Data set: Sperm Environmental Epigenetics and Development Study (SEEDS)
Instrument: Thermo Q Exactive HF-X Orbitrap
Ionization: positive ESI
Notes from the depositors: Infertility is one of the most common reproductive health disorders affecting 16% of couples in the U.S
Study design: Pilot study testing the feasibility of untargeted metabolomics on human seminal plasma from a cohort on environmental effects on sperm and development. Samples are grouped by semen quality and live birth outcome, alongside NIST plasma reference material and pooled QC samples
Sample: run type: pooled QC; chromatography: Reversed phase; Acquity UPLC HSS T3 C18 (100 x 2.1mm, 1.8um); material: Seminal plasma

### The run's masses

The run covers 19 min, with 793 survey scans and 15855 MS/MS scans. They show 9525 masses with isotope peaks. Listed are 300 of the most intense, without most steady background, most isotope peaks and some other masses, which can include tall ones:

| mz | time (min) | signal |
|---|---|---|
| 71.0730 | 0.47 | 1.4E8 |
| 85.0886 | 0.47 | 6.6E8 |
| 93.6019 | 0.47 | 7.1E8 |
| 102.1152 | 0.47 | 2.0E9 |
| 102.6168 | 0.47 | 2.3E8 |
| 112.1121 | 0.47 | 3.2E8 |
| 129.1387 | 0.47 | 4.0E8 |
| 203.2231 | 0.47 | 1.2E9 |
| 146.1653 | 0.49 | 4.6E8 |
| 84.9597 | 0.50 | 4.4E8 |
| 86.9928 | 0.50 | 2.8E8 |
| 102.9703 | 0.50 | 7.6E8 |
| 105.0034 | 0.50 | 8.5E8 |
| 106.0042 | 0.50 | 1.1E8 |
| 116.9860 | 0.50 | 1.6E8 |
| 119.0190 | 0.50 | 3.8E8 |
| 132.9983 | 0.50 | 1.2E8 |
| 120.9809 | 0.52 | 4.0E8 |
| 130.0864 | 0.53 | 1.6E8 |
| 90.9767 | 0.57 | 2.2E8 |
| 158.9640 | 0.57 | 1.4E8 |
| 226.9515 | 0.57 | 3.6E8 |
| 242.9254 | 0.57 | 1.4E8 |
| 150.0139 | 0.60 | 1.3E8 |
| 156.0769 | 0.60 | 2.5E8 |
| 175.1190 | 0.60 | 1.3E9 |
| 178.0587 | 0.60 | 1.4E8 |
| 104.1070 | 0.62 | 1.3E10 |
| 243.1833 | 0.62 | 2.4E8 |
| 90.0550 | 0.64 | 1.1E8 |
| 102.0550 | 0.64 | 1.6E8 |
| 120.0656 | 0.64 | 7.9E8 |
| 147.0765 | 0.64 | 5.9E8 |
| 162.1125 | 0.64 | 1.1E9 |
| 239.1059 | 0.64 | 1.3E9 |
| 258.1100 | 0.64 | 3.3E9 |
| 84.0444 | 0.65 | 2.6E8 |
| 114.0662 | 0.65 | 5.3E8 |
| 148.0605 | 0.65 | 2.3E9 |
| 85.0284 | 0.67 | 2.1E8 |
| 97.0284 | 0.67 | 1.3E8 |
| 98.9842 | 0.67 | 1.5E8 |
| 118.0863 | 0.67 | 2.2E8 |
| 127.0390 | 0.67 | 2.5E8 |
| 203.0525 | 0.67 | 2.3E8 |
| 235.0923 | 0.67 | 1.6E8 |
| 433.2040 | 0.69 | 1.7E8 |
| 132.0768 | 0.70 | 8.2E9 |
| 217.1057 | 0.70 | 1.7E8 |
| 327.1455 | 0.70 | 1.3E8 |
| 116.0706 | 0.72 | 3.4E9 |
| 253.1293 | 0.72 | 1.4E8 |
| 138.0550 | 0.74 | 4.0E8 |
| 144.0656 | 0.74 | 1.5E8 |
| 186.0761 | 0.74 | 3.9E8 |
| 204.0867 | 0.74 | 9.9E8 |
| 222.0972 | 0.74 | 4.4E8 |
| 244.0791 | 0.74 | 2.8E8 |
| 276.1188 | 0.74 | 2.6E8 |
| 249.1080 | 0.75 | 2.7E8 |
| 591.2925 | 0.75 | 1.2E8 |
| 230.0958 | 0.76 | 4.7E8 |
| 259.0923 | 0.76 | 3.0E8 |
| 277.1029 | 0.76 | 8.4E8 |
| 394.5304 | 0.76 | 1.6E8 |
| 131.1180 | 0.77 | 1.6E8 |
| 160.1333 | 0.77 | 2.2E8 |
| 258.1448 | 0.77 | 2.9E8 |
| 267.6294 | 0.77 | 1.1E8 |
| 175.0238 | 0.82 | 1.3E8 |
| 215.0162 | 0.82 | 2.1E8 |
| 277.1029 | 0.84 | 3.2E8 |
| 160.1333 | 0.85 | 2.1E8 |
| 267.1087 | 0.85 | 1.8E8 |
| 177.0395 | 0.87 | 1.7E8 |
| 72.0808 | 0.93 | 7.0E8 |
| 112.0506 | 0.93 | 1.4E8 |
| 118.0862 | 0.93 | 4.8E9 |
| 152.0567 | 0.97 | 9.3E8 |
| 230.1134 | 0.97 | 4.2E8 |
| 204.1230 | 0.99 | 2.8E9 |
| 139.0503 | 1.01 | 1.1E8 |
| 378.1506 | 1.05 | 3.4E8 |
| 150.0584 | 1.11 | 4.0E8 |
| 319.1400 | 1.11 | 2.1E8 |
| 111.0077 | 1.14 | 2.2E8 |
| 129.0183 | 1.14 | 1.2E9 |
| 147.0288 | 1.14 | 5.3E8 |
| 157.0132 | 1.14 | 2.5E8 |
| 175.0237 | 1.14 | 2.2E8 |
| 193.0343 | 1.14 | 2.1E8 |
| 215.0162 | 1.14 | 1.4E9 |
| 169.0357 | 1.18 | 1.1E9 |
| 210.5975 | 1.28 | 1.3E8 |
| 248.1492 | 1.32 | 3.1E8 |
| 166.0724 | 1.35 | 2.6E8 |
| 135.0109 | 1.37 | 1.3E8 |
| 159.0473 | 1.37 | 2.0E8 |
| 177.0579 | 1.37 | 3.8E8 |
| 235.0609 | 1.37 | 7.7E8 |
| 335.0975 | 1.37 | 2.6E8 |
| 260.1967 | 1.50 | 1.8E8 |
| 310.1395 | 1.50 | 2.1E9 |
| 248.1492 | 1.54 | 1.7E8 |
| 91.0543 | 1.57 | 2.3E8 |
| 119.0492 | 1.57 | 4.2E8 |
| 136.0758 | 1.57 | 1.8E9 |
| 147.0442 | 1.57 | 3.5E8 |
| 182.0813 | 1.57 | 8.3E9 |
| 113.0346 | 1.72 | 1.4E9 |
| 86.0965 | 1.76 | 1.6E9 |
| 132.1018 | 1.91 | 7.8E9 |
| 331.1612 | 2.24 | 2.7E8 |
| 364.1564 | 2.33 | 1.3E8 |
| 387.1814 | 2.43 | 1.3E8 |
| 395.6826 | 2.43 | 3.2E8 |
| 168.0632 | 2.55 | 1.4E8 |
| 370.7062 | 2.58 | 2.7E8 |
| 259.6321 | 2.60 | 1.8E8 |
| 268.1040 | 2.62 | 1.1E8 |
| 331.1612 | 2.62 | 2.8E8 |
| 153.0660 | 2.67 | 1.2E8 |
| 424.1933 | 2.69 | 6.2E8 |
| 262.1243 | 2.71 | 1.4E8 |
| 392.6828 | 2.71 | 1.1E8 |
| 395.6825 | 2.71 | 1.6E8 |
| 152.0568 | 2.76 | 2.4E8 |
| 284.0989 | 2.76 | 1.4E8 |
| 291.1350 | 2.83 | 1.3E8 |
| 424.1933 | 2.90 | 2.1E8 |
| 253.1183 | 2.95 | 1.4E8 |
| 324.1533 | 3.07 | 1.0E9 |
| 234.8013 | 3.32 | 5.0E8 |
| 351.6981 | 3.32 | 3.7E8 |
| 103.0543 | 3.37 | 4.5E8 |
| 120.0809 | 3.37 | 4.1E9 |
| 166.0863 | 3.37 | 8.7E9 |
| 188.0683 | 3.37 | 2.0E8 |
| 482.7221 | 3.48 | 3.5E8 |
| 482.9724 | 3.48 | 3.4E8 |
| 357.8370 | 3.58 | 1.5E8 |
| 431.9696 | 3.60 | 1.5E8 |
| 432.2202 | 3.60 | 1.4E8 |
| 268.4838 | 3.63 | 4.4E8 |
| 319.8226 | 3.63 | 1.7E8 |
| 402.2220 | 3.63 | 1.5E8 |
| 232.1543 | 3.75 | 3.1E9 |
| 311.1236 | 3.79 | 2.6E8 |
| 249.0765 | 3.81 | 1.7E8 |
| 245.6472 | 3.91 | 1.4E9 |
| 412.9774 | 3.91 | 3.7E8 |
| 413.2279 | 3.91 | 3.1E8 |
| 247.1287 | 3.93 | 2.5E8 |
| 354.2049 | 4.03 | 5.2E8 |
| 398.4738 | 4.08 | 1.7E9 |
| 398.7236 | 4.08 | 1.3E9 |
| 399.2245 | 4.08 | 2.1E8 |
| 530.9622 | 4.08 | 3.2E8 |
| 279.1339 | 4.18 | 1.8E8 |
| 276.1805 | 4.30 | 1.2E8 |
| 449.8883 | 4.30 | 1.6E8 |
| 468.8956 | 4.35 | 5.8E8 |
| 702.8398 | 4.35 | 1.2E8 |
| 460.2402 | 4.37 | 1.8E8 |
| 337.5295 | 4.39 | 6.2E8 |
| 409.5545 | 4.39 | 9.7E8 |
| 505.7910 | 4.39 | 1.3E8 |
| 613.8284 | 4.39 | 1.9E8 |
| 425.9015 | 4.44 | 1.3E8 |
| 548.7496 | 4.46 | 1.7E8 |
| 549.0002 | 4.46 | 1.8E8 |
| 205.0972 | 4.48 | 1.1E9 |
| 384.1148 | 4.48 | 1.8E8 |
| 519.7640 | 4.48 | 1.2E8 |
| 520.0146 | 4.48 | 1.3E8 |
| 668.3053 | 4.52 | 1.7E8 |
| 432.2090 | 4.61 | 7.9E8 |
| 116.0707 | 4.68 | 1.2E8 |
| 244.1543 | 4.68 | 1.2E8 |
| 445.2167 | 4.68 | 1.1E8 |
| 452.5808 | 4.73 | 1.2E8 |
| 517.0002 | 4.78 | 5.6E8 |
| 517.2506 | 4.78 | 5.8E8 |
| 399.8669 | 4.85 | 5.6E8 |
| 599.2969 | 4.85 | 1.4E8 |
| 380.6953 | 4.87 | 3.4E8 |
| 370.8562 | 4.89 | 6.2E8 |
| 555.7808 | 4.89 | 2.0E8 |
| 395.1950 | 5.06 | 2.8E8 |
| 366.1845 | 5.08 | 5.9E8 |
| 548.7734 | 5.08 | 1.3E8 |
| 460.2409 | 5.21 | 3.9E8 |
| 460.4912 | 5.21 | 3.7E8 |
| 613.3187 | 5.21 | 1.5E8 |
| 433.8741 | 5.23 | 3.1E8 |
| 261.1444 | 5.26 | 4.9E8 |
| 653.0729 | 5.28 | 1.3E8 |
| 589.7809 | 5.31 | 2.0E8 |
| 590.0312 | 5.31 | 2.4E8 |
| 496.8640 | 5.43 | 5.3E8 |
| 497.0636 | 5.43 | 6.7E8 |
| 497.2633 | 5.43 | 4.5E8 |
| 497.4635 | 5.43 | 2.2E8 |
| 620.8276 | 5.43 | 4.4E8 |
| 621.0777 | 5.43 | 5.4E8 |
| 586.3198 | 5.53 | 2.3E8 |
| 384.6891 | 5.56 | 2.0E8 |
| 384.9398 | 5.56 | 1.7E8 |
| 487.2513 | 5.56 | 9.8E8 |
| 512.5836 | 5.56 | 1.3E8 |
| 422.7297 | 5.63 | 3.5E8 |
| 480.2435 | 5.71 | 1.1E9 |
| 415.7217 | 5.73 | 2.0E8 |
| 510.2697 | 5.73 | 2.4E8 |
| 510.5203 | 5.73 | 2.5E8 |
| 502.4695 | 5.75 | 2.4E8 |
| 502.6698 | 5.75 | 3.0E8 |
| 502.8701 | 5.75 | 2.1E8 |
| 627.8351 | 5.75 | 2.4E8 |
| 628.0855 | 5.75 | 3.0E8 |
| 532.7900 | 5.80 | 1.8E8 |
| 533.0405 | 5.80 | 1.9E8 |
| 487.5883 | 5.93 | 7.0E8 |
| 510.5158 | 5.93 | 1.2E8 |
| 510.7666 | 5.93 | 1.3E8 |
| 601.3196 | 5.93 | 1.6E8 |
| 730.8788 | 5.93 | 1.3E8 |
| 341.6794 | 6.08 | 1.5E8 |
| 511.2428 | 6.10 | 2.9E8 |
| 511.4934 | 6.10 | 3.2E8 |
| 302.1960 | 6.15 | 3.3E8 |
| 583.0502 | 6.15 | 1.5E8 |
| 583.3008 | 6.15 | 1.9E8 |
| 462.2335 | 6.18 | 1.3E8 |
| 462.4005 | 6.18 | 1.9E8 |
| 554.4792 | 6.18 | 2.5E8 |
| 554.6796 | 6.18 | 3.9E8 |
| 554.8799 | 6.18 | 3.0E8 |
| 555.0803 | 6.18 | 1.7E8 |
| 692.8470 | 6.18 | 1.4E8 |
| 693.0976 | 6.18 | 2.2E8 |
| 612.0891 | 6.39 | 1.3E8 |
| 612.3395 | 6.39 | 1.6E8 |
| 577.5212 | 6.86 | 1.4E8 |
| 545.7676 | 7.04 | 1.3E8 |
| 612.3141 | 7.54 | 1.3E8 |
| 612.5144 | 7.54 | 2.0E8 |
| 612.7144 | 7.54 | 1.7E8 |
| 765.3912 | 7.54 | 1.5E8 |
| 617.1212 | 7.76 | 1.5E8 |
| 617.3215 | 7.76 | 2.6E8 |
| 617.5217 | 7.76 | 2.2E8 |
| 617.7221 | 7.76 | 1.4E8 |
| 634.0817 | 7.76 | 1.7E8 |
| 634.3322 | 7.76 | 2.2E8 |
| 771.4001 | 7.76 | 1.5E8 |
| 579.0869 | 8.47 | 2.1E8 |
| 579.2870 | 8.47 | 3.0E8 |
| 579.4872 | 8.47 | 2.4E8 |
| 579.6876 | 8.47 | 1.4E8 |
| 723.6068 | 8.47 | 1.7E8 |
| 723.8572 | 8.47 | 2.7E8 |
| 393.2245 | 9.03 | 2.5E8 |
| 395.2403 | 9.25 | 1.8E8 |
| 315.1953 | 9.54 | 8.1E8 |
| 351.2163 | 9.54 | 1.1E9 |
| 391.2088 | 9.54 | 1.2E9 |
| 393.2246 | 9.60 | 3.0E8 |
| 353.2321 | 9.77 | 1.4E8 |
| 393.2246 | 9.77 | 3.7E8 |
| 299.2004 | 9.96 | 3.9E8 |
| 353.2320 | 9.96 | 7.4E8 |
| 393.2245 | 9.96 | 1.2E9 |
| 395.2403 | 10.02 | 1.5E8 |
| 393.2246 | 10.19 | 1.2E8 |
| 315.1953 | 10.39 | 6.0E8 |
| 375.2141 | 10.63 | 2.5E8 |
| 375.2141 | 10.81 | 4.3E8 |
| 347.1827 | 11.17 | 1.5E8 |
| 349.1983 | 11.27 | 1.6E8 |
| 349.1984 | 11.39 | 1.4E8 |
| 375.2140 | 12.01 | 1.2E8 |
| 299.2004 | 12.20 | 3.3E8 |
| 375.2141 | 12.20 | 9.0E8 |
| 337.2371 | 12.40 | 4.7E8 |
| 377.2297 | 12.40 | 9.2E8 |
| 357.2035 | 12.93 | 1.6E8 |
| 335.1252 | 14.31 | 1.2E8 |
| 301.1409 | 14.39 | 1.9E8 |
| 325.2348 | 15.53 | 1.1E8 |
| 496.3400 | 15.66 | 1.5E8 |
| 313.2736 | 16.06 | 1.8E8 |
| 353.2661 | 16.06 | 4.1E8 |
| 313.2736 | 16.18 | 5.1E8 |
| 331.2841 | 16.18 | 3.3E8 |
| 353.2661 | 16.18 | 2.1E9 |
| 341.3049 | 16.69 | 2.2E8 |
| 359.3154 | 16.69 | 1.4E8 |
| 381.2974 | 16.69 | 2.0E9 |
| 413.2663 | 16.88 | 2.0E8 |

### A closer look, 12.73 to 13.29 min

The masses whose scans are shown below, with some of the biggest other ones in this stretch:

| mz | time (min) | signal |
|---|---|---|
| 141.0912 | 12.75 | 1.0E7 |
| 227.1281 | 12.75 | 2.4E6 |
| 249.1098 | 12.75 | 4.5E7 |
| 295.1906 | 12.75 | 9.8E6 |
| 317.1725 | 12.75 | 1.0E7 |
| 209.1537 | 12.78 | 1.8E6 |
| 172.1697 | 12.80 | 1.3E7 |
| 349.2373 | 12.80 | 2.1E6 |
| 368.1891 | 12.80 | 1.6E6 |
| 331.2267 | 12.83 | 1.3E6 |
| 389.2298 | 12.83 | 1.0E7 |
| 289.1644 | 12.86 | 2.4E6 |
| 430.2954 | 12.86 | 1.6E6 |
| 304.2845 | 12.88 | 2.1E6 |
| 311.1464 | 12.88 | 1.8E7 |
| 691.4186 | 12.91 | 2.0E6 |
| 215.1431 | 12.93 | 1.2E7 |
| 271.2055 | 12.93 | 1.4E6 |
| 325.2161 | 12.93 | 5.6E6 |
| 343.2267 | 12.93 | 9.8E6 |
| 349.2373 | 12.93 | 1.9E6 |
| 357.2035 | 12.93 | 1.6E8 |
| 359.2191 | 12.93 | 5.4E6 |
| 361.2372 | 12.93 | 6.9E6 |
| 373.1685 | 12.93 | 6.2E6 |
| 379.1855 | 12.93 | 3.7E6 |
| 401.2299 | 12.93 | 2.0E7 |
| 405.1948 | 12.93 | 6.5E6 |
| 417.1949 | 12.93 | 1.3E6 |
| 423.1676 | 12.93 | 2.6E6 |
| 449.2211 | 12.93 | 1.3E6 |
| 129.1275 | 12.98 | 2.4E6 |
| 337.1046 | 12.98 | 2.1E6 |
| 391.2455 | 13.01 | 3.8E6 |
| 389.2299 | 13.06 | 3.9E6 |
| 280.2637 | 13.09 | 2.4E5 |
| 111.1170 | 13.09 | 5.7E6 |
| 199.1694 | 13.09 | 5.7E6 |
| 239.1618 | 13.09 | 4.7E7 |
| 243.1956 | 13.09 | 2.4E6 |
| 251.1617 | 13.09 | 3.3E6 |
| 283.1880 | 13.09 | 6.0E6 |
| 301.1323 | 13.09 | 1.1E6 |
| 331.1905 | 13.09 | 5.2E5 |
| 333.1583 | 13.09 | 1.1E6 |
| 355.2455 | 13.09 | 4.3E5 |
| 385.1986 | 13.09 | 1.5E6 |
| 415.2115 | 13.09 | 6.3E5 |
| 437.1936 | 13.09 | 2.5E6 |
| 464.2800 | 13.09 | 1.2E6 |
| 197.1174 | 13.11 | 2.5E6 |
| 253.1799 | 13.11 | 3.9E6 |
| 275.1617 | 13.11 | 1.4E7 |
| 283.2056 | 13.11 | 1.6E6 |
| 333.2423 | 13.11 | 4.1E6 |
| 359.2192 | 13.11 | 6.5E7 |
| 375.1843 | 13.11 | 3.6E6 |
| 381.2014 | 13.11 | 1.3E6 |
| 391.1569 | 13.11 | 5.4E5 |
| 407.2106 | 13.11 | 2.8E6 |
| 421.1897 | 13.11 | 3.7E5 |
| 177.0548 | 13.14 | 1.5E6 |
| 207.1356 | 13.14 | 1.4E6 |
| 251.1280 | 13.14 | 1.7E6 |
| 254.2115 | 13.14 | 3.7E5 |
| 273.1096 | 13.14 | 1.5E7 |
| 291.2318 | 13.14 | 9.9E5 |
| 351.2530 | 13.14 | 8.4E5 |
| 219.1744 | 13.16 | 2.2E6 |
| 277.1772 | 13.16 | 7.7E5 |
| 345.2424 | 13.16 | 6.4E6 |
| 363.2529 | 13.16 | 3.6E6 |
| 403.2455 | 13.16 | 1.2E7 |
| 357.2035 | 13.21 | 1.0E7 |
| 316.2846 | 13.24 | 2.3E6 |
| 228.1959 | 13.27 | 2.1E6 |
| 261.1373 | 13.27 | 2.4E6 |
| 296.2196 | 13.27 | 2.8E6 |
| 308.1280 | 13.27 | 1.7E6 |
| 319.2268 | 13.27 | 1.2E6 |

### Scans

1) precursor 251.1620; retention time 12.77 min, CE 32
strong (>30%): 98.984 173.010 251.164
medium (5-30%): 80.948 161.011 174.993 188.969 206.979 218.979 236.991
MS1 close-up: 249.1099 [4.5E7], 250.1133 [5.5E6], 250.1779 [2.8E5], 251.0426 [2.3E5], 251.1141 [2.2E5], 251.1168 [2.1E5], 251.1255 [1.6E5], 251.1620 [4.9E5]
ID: No confident match or formula. The spectrum may be mixed.

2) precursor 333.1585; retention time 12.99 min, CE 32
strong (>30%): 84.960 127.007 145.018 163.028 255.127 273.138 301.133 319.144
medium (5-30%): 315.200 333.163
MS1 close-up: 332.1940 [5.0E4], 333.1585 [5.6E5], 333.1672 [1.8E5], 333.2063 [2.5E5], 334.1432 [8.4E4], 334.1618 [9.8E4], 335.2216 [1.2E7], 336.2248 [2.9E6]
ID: Reads as metal adduct ion.

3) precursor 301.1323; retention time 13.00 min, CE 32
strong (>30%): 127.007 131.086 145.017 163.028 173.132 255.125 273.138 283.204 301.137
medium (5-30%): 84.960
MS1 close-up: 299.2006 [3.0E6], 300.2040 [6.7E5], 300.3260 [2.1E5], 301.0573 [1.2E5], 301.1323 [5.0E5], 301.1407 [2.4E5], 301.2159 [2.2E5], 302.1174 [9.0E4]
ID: Neutral losses: CO to 273.138. Low-mass fragments fit 131.086 C10H11+. The spectrum may be mixed.

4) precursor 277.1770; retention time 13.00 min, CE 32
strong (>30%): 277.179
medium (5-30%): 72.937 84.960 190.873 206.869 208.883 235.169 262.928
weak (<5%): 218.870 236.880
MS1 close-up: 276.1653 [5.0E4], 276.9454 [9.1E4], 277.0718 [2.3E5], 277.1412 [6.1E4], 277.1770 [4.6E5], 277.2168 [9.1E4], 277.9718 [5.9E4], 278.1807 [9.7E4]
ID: Reads as inorganic or metal-containing ion. The spectrum may be mixed.

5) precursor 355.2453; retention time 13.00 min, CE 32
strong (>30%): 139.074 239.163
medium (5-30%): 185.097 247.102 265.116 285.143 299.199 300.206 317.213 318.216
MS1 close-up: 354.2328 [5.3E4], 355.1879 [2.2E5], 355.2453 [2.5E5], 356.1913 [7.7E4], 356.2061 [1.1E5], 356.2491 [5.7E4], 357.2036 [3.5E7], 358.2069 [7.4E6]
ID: No confident match or formula.

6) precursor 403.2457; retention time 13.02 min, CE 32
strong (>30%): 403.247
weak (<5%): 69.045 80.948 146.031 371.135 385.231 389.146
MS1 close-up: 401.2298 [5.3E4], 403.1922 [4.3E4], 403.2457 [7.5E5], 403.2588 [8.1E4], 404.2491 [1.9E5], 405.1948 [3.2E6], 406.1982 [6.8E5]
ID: The ion is C22H36NaO5+. This scan alone may not settle the call.

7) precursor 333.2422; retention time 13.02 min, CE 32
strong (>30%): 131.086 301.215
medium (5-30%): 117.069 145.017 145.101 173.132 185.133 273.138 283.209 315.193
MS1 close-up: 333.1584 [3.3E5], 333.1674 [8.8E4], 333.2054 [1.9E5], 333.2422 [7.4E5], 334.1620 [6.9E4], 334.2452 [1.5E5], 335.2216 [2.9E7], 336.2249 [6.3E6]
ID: Low-mass fragments fit 145.101 C11H13+, 131.086 C10H11+, 117.069 C9H9+.

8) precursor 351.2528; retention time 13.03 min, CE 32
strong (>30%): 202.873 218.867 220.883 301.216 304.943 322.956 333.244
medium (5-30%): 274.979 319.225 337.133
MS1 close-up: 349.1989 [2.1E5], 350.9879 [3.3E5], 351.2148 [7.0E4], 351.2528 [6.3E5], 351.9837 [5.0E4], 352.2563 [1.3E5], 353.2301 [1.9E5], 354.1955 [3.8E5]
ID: The ion is C21H35O4+.

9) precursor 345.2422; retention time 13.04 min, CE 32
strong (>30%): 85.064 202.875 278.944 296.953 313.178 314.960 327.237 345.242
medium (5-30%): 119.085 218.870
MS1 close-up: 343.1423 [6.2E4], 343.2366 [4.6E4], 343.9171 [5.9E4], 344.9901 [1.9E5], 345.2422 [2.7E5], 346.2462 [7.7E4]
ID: The ion is C22H33O3+. This scan alone may not settle the call. Much of the strong signal is not assigned to this ion.

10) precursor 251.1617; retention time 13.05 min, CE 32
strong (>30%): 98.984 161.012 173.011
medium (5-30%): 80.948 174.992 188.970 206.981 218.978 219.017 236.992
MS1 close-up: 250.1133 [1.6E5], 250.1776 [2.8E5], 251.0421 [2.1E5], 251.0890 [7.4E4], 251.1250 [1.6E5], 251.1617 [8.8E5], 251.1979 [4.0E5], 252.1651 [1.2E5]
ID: Unknown. The spectrum may be mixed.

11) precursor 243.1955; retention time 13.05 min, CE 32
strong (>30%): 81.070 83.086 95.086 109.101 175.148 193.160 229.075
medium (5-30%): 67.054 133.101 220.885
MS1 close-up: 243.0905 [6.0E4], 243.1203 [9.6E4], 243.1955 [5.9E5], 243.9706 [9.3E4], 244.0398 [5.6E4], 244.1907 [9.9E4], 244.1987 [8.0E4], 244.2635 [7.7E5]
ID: The ion is C14H27O3+.
Peak formulas, by exact mass: m/z 193.160 C13H21O+; m/z 175.148 C13H19+; m/z 133.101 C10H13+; m/z 109.101 C8H13+; m/z 95.086 C7H11+; m/z 83.086 C6H11+; m/z 81.070 C6H9+; m/z 67.054 C5H7+

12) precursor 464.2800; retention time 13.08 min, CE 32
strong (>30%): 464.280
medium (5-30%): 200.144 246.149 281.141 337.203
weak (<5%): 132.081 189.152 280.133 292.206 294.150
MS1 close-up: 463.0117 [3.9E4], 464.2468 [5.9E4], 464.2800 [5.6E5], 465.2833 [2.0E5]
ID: Likely formula C29H37NO4 ([M+H]+, ion C29H38NO4+).
Peak formulas, by exact mass: m/z 464.280 C29H38NO4+ precursor; m/z 337.203 C22H27NO2+•; m/z 294.150 C19H20NO2+; m/z 292.206 C21H26N+; m/z 281.141 C18H19NO2+•; m/z 280.133 C18H18NO2+; m/z 246.149 C15H20NO2+; m/z 200.144 C14H18N+; m/z 189.152 C13H19N+•; m/z 132.081 C9H10N+

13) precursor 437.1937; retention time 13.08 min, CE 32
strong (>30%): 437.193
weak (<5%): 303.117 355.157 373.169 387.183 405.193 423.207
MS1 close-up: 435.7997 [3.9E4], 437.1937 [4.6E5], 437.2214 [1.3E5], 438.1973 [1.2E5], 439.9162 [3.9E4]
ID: Best ion formula, uncertain: C24H30NaO6+. This ion alone may not settle the call.

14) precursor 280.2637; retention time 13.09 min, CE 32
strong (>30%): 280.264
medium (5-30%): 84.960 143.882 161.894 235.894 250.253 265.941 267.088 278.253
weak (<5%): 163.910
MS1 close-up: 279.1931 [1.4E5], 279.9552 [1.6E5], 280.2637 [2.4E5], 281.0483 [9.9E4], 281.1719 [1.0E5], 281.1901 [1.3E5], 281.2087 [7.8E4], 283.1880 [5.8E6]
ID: The ion is C18H34NO+. This scan alone may not settle the call.

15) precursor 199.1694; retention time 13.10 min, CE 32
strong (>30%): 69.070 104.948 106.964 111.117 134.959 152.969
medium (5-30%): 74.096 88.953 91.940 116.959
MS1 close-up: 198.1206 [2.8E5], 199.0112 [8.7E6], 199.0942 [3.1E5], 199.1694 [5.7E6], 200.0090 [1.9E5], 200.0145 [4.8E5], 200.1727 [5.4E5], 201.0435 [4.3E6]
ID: The ion is C12H23O2+. Much of the strong signal is not assigned to this ion. The spectrum may be mixed.

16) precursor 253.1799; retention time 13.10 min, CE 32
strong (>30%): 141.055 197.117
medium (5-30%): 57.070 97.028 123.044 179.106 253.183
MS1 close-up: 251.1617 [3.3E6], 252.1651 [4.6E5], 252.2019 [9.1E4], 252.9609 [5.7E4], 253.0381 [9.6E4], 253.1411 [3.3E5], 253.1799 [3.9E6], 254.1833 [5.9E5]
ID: Likely formula C15H24O3 ([M+H]+, ion C15H25O3+).
Possible structures for C15H24O3 [M+H]+ (probability): 5,7-ditert-butyl-8-oxabicyclo[3.2.1]octane-3,6-dione, CC(C)(C)C1C(=O)C2(C(C)(C)C)CC(=O)CC1O2: 0.09; CC(C)(C)CC(=O)C=CC=CC(=O)OC(C)(C)C (in silico): 0.04; not listed: 0.87
Peak formulas, by exact mass: m/z 197.117 C11H17O3+; m/z 179.106 C11H15O2+; m/z 141.055 C7H9O3+; m/z 123.044 C7H7O2+; m/z 97.028 C5H5O2+; m/z 57.070 C4H9+

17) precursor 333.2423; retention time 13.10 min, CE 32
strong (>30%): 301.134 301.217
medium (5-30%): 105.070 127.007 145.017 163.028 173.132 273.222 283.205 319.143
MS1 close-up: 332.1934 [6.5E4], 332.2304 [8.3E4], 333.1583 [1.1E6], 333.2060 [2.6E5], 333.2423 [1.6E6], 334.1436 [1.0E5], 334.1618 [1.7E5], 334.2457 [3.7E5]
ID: The ion is C21H33O3+.
Possible structures (probability): Prostaglandin A1 methyl ester, CCCCCC(O)C=CC1C=CC(=O)C1CCCCCCC(=O)OC as [M+H-H2O]+: 0.06; CCCCCC=CC=C1C=CC(=O)C1CCCCCCC(=O)OC as [M+H]+ (in silico): 0.03; CCCCCC(O)C=CC1C(=O)C=CC1CCCCCCC(=O)OC as [M+H-H2O]+: 0.03; not listed: 0.88
Peak formulas, by exact mass: m/z 301.217 C20H29O2+; m/z 283.205 C20H27O+; m/z 273.222 C19H29O+; m/z 173.132 C13H17+; m/z 105.070 C8H9+

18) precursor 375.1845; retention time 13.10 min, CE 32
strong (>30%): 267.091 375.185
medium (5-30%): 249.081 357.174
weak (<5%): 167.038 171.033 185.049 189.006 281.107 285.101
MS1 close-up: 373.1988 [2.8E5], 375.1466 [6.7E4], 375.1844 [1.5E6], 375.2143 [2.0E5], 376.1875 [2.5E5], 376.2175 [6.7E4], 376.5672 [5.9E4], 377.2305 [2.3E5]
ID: Reads as metal adduct ion.

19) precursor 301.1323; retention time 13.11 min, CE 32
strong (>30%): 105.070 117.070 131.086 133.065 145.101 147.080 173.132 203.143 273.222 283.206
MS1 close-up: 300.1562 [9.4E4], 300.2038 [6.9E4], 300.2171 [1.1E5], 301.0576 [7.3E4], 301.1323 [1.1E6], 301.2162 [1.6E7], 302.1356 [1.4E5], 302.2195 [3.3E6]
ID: Low-mass fragments fit 145.101 C11H13+, 131.086 C10H11+, 117.070 C9H9+, 105.070 C8H9+. The spectrum may be mixed.

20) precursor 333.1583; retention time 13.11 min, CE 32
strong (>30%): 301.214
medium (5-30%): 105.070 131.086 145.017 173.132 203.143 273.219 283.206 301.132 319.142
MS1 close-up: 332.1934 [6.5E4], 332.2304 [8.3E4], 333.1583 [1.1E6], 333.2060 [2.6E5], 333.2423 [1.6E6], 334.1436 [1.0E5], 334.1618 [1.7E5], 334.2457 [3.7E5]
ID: Low-mass fragments fit 173.132 C13H17+, 131.086 C10H11+, 105.070 C8H9+. The spectrum may be mixed.

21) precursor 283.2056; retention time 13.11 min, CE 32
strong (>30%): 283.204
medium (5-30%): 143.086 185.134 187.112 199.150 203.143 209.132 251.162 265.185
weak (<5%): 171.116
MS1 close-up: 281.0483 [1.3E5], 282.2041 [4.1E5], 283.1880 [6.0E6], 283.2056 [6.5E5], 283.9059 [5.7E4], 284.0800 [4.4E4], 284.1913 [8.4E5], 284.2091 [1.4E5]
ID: Low-mass fragments fit 143.086 C11H11+. The spectrum may be mixed.

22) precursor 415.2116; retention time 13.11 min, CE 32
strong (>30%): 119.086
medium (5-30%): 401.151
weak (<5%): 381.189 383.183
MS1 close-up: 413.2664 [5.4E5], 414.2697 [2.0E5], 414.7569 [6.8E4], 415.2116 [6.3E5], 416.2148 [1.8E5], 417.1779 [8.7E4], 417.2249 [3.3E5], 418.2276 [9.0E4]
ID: [M+H-H2O]+ of C24H32O7; best candidate, uncertain: Schizandrin, COc1cc2c(c(OC)c1OC)-c1c(cc(OC)c(OC)c1OC)CC(C)(O)C(C)C2.
Possible structures (probability): Schizandrin, COc1cc2c(c(OC)c1OC)-c1c(cc(OC)c(OC)c1OC)CC(C)(O)C(C)C2 as [M+H-H2O]+: 0.52; CCc1ccc(C2OC3COC(c4ccc(CC)cc4)OC3C(C(O)CO)O2)cc1 as [M+H]+: 0.04; not listed: 0.44
Peak formulas, by exact mass: m/z 119.086 C9H11+

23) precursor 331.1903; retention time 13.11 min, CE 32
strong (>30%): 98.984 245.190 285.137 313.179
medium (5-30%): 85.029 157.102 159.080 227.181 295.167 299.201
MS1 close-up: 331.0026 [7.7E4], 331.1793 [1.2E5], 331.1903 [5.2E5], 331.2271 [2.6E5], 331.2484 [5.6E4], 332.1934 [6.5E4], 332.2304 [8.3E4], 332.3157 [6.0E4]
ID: Best ion formula, uncertain: C20H27O4+.

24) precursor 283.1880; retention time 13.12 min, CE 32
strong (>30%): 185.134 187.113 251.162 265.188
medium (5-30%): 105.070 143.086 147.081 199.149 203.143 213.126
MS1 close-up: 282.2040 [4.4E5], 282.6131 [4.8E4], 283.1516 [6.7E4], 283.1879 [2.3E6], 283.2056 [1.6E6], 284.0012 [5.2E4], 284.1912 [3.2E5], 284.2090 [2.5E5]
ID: Best ion formula, uncertain: C14H28NaO4+. This scan alone may not settle the call.

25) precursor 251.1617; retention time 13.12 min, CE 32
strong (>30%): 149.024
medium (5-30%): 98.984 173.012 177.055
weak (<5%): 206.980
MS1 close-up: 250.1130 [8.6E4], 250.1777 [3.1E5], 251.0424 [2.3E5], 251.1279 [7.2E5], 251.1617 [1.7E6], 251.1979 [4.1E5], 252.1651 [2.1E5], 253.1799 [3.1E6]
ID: Best ion formula, uncertain: C13H24NaO3+. This ion alone may not settle the call. Much of the strong signal is not assigned to this ion.

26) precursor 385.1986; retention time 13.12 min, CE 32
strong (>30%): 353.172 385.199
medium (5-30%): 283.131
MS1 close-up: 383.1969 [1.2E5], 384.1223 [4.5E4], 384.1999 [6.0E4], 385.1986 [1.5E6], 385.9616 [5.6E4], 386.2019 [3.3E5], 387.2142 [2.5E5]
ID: Best ion formula, uncertain: C21H30NaO5+.
Possible structures for C21H30O5 [M+Na]+ (probability): Eurotiumide G, CCCCCC1OC(OC)c2c3c(cc(O)c2C1OC)C=CC(C)(C)O3: 0.15; not listed: 0.85
Peak formulas, by exact mass: m/z 385.199 C21H30NaO5+ precursor; m/z 353.172 C20H26NaO4+; m/z 283.131 C16H20NaO3+

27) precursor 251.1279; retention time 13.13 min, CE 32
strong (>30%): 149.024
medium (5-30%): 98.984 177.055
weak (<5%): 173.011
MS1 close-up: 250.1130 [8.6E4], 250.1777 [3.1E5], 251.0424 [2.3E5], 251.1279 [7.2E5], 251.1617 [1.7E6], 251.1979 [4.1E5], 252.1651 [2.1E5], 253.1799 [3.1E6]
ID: Likely formula C14H18O4 ([M+H]+, ion C14H19O4+). Likely class: Benzene and substituted derivatives. The spectrum may be mixed.
Possible structures for C14H18O4 [M+H]+ (probability): 2-O-butyl 1-O-ethyl benzene-1,2-dicarboxylate, CCCCOC(=O)c1ccccc1C(=O)OCC: 0.07; 1-O-ethyl 2-O-(2-methylpropyl) benzene-1,2-dicarboxylate, CCOC(=O)c1ccccc1C(=O)OCC(C)C: 0.04; not listed: 0.89
Peak formulas, by exact mass: m/z 177.055 C10H9O3+; m/z 149.024 C8H5O3+

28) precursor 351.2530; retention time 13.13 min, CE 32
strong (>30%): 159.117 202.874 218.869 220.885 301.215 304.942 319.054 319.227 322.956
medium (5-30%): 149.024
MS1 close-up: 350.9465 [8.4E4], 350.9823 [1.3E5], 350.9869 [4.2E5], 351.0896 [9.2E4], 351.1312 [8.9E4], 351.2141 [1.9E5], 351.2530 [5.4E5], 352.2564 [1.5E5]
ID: The ion is C21H35O4+. This scan alone may not settle the call. The spectrum may be mixed.

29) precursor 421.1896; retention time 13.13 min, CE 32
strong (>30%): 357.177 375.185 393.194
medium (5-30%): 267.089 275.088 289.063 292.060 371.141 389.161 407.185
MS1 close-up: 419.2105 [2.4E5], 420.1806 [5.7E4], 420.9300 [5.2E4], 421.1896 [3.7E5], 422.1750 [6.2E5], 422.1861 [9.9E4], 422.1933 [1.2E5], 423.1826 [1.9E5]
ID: Neutral losses: CO to 393.194, CH2O2 to 375.185.

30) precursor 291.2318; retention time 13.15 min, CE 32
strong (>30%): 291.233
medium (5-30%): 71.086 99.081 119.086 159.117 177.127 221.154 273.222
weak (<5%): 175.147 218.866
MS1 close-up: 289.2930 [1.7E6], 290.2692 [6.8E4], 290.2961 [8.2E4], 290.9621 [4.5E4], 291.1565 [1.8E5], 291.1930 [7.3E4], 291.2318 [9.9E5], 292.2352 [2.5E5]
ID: The ion is C19H31O2+.
Peak formulas, by exact mass: m/z 291.233 C19H31O2+ precursor; m/z 273.222 C19H29O+; m/z 221.154 C14H21O2+; m/z 177.127 C12H17O+; m/z 159.117 C12H15+; m/z 119.086 C9H11+; m/z 99.081 C6H11O+; m/z 71.086 C5H11+

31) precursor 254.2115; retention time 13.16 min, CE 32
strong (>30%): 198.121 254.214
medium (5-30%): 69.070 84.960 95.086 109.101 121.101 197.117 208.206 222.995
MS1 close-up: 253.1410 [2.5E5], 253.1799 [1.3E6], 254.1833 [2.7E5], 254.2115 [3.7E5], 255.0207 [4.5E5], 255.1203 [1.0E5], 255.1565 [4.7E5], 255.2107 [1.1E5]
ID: Neutral losses: CH2O2 to 208.206. Low-mass fragments fit 121.101 C9H13+, 109.101 C8H13+, 95.086 C7H11+, 69.070 C5H9+. The spectrum may be mixed.

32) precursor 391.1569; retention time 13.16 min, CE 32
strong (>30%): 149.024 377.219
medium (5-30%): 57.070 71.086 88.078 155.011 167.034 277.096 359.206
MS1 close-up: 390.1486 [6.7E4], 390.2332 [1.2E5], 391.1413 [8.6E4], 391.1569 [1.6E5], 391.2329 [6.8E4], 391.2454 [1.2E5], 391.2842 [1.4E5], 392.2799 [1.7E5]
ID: Low-mass fragments fit 71.086 C5H11+, 57.070 C4H9+. The spectrum may be mixed.

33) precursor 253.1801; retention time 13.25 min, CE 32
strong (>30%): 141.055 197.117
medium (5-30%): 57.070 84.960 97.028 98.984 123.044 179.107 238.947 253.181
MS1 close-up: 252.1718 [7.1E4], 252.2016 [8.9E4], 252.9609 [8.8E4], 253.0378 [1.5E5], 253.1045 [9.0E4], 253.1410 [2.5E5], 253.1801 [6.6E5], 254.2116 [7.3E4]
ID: Likely formula C15H24O3 ([M+H]+, ion C15H25O3+).
Possible structures for C15H24O3 [M+H]+ (probability): 5,7-ditert-butyl-8-oxabicyclo[3.2.1]octane-3,6-dione, CC(C)(C)C1C(=O)C2(C(C)(C)C)CC(=O)CC1O2: 0.09; CC(C)(C)CC(=O)C=CC=CC(=O)OC(C)(C)C (in silico): 0.04; not listed: 0.87
Peak formulas, by exact mass: m/z 253.181 C15H25O3+ precursor; m/z 197.117 C11H17O3+; m/z 179.107 C11H15O2+; m/z 141.055 C7H9O3+; m/z 123.044 C7H7O2+; m/z 97.028 C5H5O2+; m/z 57.070 C4H9+

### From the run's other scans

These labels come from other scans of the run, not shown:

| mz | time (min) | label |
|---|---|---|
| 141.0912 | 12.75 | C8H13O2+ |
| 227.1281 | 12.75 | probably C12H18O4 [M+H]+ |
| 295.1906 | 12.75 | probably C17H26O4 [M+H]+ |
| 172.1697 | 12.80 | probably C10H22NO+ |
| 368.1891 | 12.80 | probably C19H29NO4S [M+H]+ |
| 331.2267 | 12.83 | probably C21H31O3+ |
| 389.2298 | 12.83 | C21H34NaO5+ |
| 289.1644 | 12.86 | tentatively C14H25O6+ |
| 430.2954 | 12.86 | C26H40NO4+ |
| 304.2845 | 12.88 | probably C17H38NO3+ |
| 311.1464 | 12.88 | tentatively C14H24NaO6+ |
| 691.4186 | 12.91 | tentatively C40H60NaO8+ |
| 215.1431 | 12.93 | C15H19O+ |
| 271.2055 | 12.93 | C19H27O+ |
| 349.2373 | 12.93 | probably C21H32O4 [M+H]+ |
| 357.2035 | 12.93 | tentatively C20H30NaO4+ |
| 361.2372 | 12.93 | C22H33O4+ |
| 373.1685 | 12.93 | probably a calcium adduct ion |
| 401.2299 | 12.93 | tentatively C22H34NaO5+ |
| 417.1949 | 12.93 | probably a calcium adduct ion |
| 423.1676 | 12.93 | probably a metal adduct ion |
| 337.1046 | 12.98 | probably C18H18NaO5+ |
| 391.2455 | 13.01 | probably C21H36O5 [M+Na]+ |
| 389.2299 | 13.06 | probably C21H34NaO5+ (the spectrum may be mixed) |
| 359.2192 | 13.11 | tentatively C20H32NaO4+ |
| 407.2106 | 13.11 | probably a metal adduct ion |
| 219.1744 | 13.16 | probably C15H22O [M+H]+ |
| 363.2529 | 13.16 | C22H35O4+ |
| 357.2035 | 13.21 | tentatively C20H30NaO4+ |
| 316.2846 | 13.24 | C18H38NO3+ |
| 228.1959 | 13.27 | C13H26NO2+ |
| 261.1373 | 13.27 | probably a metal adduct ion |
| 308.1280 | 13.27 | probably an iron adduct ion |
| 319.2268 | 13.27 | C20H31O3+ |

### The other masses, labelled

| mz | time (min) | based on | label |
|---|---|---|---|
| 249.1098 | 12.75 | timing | probably [M+Na]+ of the molecule that gives 227.1281 (C12H18O4) |
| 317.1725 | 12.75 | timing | probably [M+Na]+ of the molecule that gives 295.1906 (C17H26O4) |
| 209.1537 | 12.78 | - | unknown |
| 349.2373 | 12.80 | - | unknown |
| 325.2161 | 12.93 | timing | probably [M+H-2H2O]+ of the molecule that gives 361.2372 (C22H32O4) |
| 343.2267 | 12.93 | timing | probably [M+H-H2O]+ of the molecule that gives 361.2372 (C22H32O4) |
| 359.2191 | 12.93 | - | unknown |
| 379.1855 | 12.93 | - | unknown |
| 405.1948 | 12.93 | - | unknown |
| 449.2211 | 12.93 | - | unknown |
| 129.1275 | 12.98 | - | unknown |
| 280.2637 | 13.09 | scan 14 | probably C18H34NO+ |
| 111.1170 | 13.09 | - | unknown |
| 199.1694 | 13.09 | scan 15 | probably C12H23O2+ (the spectrum may be mixed) |
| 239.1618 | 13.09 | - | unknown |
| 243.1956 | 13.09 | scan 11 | C14H27O3+ |
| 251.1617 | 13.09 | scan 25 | tentatively C13H24NaO3+ (the spectrum may be mixed) |
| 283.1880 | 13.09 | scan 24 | tentatively C14H28NaO4+ |
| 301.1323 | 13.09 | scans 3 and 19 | unknown |
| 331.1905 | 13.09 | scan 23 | tentatively C20H27O4+ |
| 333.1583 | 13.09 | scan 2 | probably a metal adduct ion |
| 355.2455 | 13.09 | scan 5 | unknown |
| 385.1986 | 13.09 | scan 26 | tentatively C21H30NaO5+ |
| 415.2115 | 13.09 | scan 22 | tentatively Schizandrin, C24H32O7 [M+H-H2O]+ |
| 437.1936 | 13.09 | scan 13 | tentatively C24H30NaO6+ |
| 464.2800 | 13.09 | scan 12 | probably C29H37NO4 [M+H]+ |
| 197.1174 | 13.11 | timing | probably an in-source fragment of the molecule that gives 253.1799 (C15H24O3) |
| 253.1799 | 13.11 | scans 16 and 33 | probably C15H24O3 [M+H]+ |
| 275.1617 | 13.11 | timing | probably [M+Na]+ of the molecule that gives 253.1799 (C15H24O3) |
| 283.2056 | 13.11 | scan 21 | unknown |
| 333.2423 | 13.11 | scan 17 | C21H33O3+ |
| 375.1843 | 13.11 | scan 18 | probably a metal adduct ion |
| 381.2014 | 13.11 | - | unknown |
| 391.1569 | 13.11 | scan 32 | unknown |
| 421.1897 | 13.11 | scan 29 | unknown |
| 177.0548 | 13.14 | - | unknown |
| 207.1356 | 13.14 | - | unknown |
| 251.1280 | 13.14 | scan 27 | probably C14H18O4 [M+H]+ (the spectrum may be mixed) |
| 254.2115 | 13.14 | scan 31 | unknown |
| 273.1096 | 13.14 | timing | probably [M+Na]+ of the molecule that gives 251.1280 (C14H18O4) |
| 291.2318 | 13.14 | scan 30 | C19H31O2+ |
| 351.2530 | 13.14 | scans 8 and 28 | probably C21H35O4+ |
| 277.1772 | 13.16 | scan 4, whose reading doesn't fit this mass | unknown |
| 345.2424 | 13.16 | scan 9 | probably C22H33O3+ (the spectrum may be mixed) |
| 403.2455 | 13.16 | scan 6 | probably C22H36NaO5+ |
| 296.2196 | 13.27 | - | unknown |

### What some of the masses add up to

- At 12.75 min, 2 masses probably come from one molecule, C17H26O4: 295.1906 [M+H]+ and 317.1725 [M+Na]+.
- At 12.75 min, 2 masses probably come from one molecule, C12H18O4: 227.1281 [M+H]+ and 249.1098 [M+Na]+.
- At 12.93 min, 3 masses probably come from one molecule, C22H32O4: 361.2372 [M+H]+, 343.2267 [M+H-H2O]+ and 325.2161 [M+H-2H2O]+.
- At 13.11 min, 3 masses probably come from one molecule, C15H24O3: 253.1799 [M+H]+, 275.1617 [M+Na]+ and 197.1174 fragment.
- At 13.14 min, 2 masses probably come from one molecule, C14H18O4: 251.1280 [M+H]+ and 273.1096 [M+Na]+.